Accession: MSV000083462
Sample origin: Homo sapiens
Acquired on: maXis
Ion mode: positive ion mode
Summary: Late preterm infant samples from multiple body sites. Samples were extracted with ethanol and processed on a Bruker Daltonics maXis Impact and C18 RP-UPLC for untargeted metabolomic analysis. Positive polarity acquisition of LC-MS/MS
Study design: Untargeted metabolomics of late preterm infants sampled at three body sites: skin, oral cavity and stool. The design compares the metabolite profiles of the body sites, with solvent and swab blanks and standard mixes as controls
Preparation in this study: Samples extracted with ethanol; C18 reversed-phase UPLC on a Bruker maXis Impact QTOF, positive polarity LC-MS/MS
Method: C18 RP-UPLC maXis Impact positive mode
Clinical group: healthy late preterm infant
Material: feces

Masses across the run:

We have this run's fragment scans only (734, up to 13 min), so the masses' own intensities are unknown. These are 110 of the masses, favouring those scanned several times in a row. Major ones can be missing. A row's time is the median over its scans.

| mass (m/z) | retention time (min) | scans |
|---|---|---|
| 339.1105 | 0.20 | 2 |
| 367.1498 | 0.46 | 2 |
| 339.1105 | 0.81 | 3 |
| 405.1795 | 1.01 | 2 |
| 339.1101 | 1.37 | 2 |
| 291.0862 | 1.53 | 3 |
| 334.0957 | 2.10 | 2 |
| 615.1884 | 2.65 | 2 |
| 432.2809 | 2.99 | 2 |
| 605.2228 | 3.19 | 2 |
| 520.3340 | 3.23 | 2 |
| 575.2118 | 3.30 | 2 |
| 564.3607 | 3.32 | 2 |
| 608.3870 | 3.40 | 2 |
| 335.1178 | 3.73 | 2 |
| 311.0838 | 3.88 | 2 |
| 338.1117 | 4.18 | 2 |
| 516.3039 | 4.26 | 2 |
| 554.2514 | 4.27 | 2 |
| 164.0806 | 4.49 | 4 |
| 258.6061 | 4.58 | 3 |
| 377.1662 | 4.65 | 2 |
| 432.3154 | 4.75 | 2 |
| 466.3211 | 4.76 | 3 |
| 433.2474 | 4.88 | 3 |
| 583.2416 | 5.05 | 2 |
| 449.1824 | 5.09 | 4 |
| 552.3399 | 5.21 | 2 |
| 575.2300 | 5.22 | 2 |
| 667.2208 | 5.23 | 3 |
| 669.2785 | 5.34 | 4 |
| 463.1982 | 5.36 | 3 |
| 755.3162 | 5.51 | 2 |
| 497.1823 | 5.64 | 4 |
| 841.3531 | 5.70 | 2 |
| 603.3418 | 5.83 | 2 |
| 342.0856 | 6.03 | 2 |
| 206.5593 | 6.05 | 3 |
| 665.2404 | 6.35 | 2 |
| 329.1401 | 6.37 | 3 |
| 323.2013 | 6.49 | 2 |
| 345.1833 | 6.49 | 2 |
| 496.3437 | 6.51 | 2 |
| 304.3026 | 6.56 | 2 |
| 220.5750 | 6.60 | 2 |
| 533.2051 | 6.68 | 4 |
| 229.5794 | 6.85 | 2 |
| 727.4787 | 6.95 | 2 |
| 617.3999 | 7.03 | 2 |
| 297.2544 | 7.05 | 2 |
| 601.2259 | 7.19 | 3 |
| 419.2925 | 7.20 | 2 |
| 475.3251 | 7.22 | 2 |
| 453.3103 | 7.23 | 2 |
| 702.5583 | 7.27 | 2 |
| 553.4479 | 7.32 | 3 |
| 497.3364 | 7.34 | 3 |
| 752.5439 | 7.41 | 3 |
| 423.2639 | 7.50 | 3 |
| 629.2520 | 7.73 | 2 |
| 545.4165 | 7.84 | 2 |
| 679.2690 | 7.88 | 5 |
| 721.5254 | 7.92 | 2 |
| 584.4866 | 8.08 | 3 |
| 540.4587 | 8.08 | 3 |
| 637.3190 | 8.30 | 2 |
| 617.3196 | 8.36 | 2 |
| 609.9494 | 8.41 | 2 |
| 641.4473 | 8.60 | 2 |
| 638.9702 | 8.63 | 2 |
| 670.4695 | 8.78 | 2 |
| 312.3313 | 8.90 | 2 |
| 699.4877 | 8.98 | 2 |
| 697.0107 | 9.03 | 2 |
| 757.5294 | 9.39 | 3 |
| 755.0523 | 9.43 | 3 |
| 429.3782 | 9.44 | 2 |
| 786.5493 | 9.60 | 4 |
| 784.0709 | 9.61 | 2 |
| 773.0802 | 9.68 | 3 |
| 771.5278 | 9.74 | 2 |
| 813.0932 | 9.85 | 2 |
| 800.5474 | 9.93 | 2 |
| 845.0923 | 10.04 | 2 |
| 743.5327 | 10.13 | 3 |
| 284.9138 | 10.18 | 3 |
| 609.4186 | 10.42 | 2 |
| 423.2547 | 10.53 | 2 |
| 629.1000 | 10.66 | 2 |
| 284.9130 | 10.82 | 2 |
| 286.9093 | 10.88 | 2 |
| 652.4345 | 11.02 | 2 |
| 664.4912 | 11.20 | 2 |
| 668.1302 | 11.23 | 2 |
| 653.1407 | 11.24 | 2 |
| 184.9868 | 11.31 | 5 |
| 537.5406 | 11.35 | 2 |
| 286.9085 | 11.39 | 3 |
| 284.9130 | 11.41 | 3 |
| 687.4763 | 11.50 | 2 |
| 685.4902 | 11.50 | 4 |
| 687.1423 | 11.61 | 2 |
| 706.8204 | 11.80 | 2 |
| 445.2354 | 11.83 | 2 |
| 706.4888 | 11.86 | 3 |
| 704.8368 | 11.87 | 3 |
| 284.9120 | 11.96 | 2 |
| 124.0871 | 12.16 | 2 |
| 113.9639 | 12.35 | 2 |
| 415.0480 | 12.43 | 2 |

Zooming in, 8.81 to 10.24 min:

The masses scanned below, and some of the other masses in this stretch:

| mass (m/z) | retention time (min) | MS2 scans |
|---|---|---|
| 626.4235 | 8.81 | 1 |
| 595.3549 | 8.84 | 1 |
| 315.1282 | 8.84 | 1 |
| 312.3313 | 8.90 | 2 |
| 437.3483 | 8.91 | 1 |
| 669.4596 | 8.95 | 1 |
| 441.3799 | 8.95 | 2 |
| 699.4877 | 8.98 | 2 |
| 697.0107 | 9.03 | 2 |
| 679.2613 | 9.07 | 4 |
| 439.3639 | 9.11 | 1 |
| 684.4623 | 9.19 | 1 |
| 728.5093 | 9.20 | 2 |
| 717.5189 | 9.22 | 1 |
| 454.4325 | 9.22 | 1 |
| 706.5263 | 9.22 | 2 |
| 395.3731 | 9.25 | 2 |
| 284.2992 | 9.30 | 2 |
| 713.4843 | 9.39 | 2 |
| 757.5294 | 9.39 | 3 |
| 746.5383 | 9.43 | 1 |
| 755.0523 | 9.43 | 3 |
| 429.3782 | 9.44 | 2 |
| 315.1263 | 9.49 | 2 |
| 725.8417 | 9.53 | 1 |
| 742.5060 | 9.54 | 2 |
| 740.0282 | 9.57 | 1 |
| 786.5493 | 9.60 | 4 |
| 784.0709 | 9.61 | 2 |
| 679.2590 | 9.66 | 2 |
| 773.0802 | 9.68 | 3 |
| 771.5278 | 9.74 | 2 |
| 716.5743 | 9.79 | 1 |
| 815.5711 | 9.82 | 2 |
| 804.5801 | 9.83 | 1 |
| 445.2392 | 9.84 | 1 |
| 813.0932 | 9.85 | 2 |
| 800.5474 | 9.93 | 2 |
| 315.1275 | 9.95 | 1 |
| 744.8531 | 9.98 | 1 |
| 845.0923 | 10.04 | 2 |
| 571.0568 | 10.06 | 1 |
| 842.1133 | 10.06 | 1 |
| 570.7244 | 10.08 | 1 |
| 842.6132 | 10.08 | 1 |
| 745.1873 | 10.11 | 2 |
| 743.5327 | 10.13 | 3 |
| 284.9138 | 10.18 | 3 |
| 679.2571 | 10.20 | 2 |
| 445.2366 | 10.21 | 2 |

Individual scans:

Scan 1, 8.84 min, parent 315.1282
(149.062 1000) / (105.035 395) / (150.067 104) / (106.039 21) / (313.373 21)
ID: Likely Diethylene glycol dibenzoate, O=C(OCCOCCOC(=O)c1ccccc1)c1ccccc1 or a close isomer (C18H18O5, [M+H]+).
Structure candidates for C18H18O5 [M+H]+, most likely first: Diethylene glycol dibenzoate, O=C(OCCOCCOC(=O)c1ccccc1)c1ccccc1 45%; none of these 55%

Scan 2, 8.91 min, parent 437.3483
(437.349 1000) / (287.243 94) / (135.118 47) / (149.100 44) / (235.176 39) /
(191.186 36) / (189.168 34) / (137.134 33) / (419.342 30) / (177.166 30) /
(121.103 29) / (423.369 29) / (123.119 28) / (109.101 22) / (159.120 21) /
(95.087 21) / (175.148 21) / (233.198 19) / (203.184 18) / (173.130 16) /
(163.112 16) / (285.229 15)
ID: The ion is C30H45O2+. A better scan would help confirm this.

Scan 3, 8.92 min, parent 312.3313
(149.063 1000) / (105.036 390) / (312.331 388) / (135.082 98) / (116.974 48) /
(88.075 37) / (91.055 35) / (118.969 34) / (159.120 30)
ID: The ion is C20H42NO+. A better scan would help confirm this. Much of the strong signal is not assigned to this ion.

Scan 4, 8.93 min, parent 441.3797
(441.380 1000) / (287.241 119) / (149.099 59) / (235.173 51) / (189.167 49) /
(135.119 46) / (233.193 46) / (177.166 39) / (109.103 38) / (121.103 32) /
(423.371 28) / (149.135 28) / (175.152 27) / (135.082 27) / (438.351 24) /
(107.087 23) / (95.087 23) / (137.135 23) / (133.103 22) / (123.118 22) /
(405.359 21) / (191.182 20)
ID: [M+H]+ of C30H48O2, probably 11-oxo-alpha-amyrin, CC1CCC2(C)CCC3(C)C(=CC(=O)C4C5(C)CCC(O)C(C)(C)C5CCC43C)C2C1C. Class: Prenol lipids.
Structure candidates for C30H48O2 [M+H]+, most likely first: 11-oxo-alpha-amyrin, CC1CCC2(C)CCC3(C)C(=CC(=O)C4C5(C)CCC(O)C(C)(C)C5CCC43C)C2C1C 72%; 11-oxo-beta-amyrin, CC1(C)CCC2(C)CCC3(C)C(=CC(=O)C4C5(C)CCC(O)C(C)(C)C5CCC43C)C2C1 16%; none of these 12%

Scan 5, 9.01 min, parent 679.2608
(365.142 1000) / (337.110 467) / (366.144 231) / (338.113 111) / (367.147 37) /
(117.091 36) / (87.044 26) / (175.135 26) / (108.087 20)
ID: Candidate ion formulas, none certain: C33H43O15+ 0.38; C40H39O10+ 0.09.

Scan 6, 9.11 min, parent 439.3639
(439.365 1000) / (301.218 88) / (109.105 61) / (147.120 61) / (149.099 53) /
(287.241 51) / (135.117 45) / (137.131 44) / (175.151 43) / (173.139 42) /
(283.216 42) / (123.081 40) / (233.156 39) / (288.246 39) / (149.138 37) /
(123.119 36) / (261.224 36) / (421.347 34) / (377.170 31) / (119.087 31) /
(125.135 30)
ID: Best ion formula, uncertain: C30H47O2+.

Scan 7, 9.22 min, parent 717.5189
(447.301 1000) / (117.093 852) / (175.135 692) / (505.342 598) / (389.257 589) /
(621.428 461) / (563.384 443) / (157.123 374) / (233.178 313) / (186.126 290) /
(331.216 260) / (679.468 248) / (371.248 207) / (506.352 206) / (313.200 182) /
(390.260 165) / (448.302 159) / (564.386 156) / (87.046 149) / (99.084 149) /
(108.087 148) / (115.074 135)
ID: Candidate ion formulas, none certain: C39H73O11+ 0.13. Small ions: 87.046 C4H7O2+.

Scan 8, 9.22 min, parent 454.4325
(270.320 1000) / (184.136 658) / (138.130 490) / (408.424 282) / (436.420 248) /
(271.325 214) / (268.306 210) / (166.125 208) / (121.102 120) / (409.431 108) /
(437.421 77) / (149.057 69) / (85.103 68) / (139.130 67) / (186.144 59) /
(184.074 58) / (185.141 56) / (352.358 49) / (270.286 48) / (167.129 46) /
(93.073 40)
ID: Tentatively 10-(octadecylamino)-10-oxodecanoic acid, CCCCCCCCCCCCCCCCCCNC(=O)CCCCCCCCC(=O)O or a related isomer (C28H55NO3, [M+H]+). Class: Fatty Acyls.

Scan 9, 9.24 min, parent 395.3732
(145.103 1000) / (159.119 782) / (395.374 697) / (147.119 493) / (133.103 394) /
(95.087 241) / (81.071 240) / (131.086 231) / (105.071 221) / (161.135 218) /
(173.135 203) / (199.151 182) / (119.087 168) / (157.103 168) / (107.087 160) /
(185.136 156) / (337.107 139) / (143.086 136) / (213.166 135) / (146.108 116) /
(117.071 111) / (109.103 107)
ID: C29H47+; most likely C29H50O2 as [M+H-2H2O]+. No structure assigned. Class: Steroids and steroid derivatives.

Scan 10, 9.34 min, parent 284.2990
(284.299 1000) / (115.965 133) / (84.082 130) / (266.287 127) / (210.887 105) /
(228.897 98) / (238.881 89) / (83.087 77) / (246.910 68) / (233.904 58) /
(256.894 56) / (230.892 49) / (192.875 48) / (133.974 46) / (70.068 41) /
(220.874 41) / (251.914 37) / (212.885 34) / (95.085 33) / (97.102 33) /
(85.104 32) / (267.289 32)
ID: Best ion formula, uncertain: C18H38NO+.

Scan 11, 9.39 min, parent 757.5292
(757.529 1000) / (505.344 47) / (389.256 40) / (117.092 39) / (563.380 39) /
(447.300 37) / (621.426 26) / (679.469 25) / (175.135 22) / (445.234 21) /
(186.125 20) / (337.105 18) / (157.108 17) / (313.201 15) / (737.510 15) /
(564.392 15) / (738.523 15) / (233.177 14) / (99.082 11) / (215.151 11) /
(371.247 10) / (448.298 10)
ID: Best ion formula, uncertain: C42H75N2NaO6P+. Another ion of the same compound would help confirm this.

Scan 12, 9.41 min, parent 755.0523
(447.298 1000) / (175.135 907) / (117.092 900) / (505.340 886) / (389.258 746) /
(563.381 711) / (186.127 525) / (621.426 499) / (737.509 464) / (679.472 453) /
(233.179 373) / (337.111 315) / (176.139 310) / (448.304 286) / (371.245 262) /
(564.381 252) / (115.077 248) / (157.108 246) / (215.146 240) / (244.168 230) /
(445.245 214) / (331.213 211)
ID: No confident match or formula.

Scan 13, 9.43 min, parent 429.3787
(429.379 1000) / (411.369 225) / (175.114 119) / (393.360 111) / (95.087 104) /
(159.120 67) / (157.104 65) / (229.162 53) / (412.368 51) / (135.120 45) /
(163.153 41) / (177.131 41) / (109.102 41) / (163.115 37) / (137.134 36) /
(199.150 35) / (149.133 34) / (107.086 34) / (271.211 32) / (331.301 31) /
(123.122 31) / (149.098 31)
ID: Fragments: 411.369 C29H47O+, 175.114 C12H15O+. Tentatively CCC(CCC(C)C1CCC2C3C(=O)C=C4CC(O)CCC4(C)C3CCC12C)C(C)C or a related isomer (C29H48O2, [M+H]+). Class: Steroids and steroid derivatives.
Structure candidates for C29H48O2 [M+H]+, most likely first: CCC(CCC(C)C1CCC2C3C(=O)C=C4CC(O)CCC4(C)C3CCC12C)C(C)C 35%; CCC(CCC(C)C1CCC2C3C(C=O)=C4CC(O)CCC4(C)C3CCC12C)C(C)C 7%; Stigmastane-3,6-dione, CCC(CCC(C)C1CCC2C3CC(=O)C4CC(=O)CCC4(C)C3CCC12C)C(C)C 5%; none of these 53%

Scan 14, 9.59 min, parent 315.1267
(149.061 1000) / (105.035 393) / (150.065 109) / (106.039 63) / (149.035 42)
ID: Likely Diethylene glycol dibenzoate, O=C(OCCOCCOC(=O)c1ccccc1)c1ccccc1 or a close isomer (C18H18O5, [M+H]+).
Structure candidates for C18H18O5 [M+H]+, most likely first: Diethylene glycol dibenzoate, O=C(OCCOCCOC(=O)c1ccccc1)c1ccccc1 45%; none of these 55%

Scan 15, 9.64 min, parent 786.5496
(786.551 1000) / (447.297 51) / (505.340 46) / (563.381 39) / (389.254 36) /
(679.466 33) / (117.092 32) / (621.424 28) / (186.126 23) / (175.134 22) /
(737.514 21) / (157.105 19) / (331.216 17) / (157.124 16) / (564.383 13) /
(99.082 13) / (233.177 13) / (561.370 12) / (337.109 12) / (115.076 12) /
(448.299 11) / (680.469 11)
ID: Best ion formula, uncertain: C44H78NNaO7P+. Another ion of the same compound would help confirm this.

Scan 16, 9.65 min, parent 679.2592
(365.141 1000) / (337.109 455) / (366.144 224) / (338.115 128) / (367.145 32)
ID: Candidate ion formulas, none certain: C40H39O10+ 0.17.

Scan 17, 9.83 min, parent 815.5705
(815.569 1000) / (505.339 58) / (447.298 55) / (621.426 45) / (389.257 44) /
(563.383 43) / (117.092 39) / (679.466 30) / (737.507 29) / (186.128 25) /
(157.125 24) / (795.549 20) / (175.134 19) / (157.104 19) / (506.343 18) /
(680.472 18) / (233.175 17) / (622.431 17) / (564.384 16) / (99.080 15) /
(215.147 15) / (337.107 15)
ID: Best ion formula, uncertain: C46H81NaO8P+. Another ion of the same compound would help confirm this.

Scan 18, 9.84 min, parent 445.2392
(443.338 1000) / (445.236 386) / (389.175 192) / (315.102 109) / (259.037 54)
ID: Best ion formula, uncertain: C20H39NaO7P+. A better scan would help confirm this. Much of the strong signal is not assigned to this ion.

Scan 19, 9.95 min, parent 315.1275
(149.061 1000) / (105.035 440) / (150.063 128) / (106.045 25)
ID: Likely Diethylene glycol dibenzoate, O=C(OCCOCCOC(=O)c1ccccc1)c1ccccc1 or a close isomer (C18H18O5, [M+H]+).
Structure candidates for C18H18O5 [M+H]+, most likely first: Diethylene glycol dibenzoate, O=C(OCCOCCOC(=O)c1ccccc1)c1ccccc1 45%; none of these 55%

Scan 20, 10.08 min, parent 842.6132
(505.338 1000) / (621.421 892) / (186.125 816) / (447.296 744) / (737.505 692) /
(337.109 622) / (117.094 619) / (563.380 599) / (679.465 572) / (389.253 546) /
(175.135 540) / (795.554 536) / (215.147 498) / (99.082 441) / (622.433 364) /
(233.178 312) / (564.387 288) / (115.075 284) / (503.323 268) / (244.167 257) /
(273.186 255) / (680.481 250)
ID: Small ions: 117.094 C6H13O2+.

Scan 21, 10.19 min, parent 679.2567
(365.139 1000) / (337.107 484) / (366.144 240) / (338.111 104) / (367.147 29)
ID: Candidate ion formulas, none certain: C40H39O10+ 0.16.

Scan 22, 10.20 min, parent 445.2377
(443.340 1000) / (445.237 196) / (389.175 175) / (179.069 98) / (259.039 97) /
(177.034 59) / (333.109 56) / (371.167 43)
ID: Assigned product ions: 389.175 C16H31NaO7P+, 259.039 C8H13NaO6P+, 179.069 C8H12NaO3+. Best ion formula, uncertain: C20H39NaO7P+. Much of the strong signal is not assigned to this ion.

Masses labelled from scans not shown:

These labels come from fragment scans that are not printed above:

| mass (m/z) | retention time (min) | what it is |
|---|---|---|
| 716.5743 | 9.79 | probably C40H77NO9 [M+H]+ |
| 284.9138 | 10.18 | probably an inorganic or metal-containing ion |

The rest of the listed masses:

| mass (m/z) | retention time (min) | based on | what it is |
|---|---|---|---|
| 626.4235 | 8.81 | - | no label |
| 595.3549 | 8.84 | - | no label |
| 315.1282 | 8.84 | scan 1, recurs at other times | likely Diethylene glycol dibenzoate or an isomer, C18H18O5 [M+H]+, usually a lab contaminant (perhaps background, or a peak's tail) |
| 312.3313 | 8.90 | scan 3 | probably C20H42NO+ (the spectrum may be mixed) |
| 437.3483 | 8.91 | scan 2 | probably C30H45O2+ |
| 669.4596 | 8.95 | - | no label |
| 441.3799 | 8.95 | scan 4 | likely 11-oxo-alpha-amyrin, C30H48O2 [M+H]+ |
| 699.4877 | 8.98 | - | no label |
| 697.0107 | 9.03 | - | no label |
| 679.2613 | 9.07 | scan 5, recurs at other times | no label (perhaps background, or a peak's tail) |
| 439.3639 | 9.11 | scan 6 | tentatively C30H47O2+ |
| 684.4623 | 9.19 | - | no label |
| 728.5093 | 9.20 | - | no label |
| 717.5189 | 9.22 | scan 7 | no label |
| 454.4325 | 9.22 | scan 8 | tentatively 10-(octadecylamino)-10-oxodecanoic acid or an isomer, C28H55NO3 [M+H]+, usually a lab contaminant |
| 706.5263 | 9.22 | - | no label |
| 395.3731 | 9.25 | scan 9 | probably C29H50O2 [M+H-2H2O]+ |
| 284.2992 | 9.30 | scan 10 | tentatively C18H38NO+ |
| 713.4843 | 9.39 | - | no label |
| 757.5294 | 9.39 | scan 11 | tentatively C42H75N2NaO6P+ |
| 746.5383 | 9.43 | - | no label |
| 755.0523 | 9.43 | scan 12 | no label |
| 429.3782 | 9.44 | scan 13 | tentatively CCC(CCC(C)C1CCC2C3C(=O)C=C4CC(O)CCC4(C)C3CCC12C)C(C)C or an isomer, C29H48O2 [M+H]+ |
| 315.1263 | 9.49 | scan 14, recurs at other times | likely Diethylene glycol dibenzoate or an isomer, C18H18O5 [M+H]+, usually a lab contaminant (perhaps background, or a peak's tail) |
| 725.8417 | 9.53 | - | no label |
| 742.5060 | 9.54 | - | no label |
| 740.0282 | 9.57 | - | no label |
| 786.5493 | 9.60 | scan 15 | tentatively C44H78NNaO7P+ |
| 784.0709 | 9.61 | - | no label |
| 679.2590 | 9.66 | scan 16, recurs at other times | no label (perhaps background, or a peak's tail) |
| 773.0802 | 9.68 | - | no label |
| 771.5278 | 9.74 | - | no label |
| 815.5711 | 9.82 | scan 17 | tentatively C46H81NaO8P+ |
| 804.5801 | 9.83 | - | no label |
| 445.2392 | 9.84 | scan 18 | tentatively C20H39NaO7P+ (the spectrum may be mixed) |
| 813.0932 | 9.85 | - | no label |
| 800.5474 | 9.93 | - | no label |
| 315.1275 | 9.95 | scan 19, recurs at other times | likely Diethylene glycol dibenzoate or an isomer, C18H18O5 [M+H]+, usually a lab contaminant (perhaps background, or a peak's tail) |
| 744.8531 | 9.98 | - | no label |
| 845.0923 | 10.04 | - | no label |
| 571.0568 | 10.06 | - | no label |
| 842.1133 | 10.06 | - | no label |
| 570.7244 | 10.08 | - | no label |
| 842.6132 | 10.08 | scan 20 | no label |
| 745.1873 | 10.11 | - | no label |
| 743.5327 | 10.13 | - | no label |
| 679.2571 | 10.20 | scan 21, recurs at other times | no label (perhaps background, or a peak's tail) |
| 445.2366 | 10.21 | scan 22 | tentatively C20H39NaO7P+ (the spectrum may be mixed) |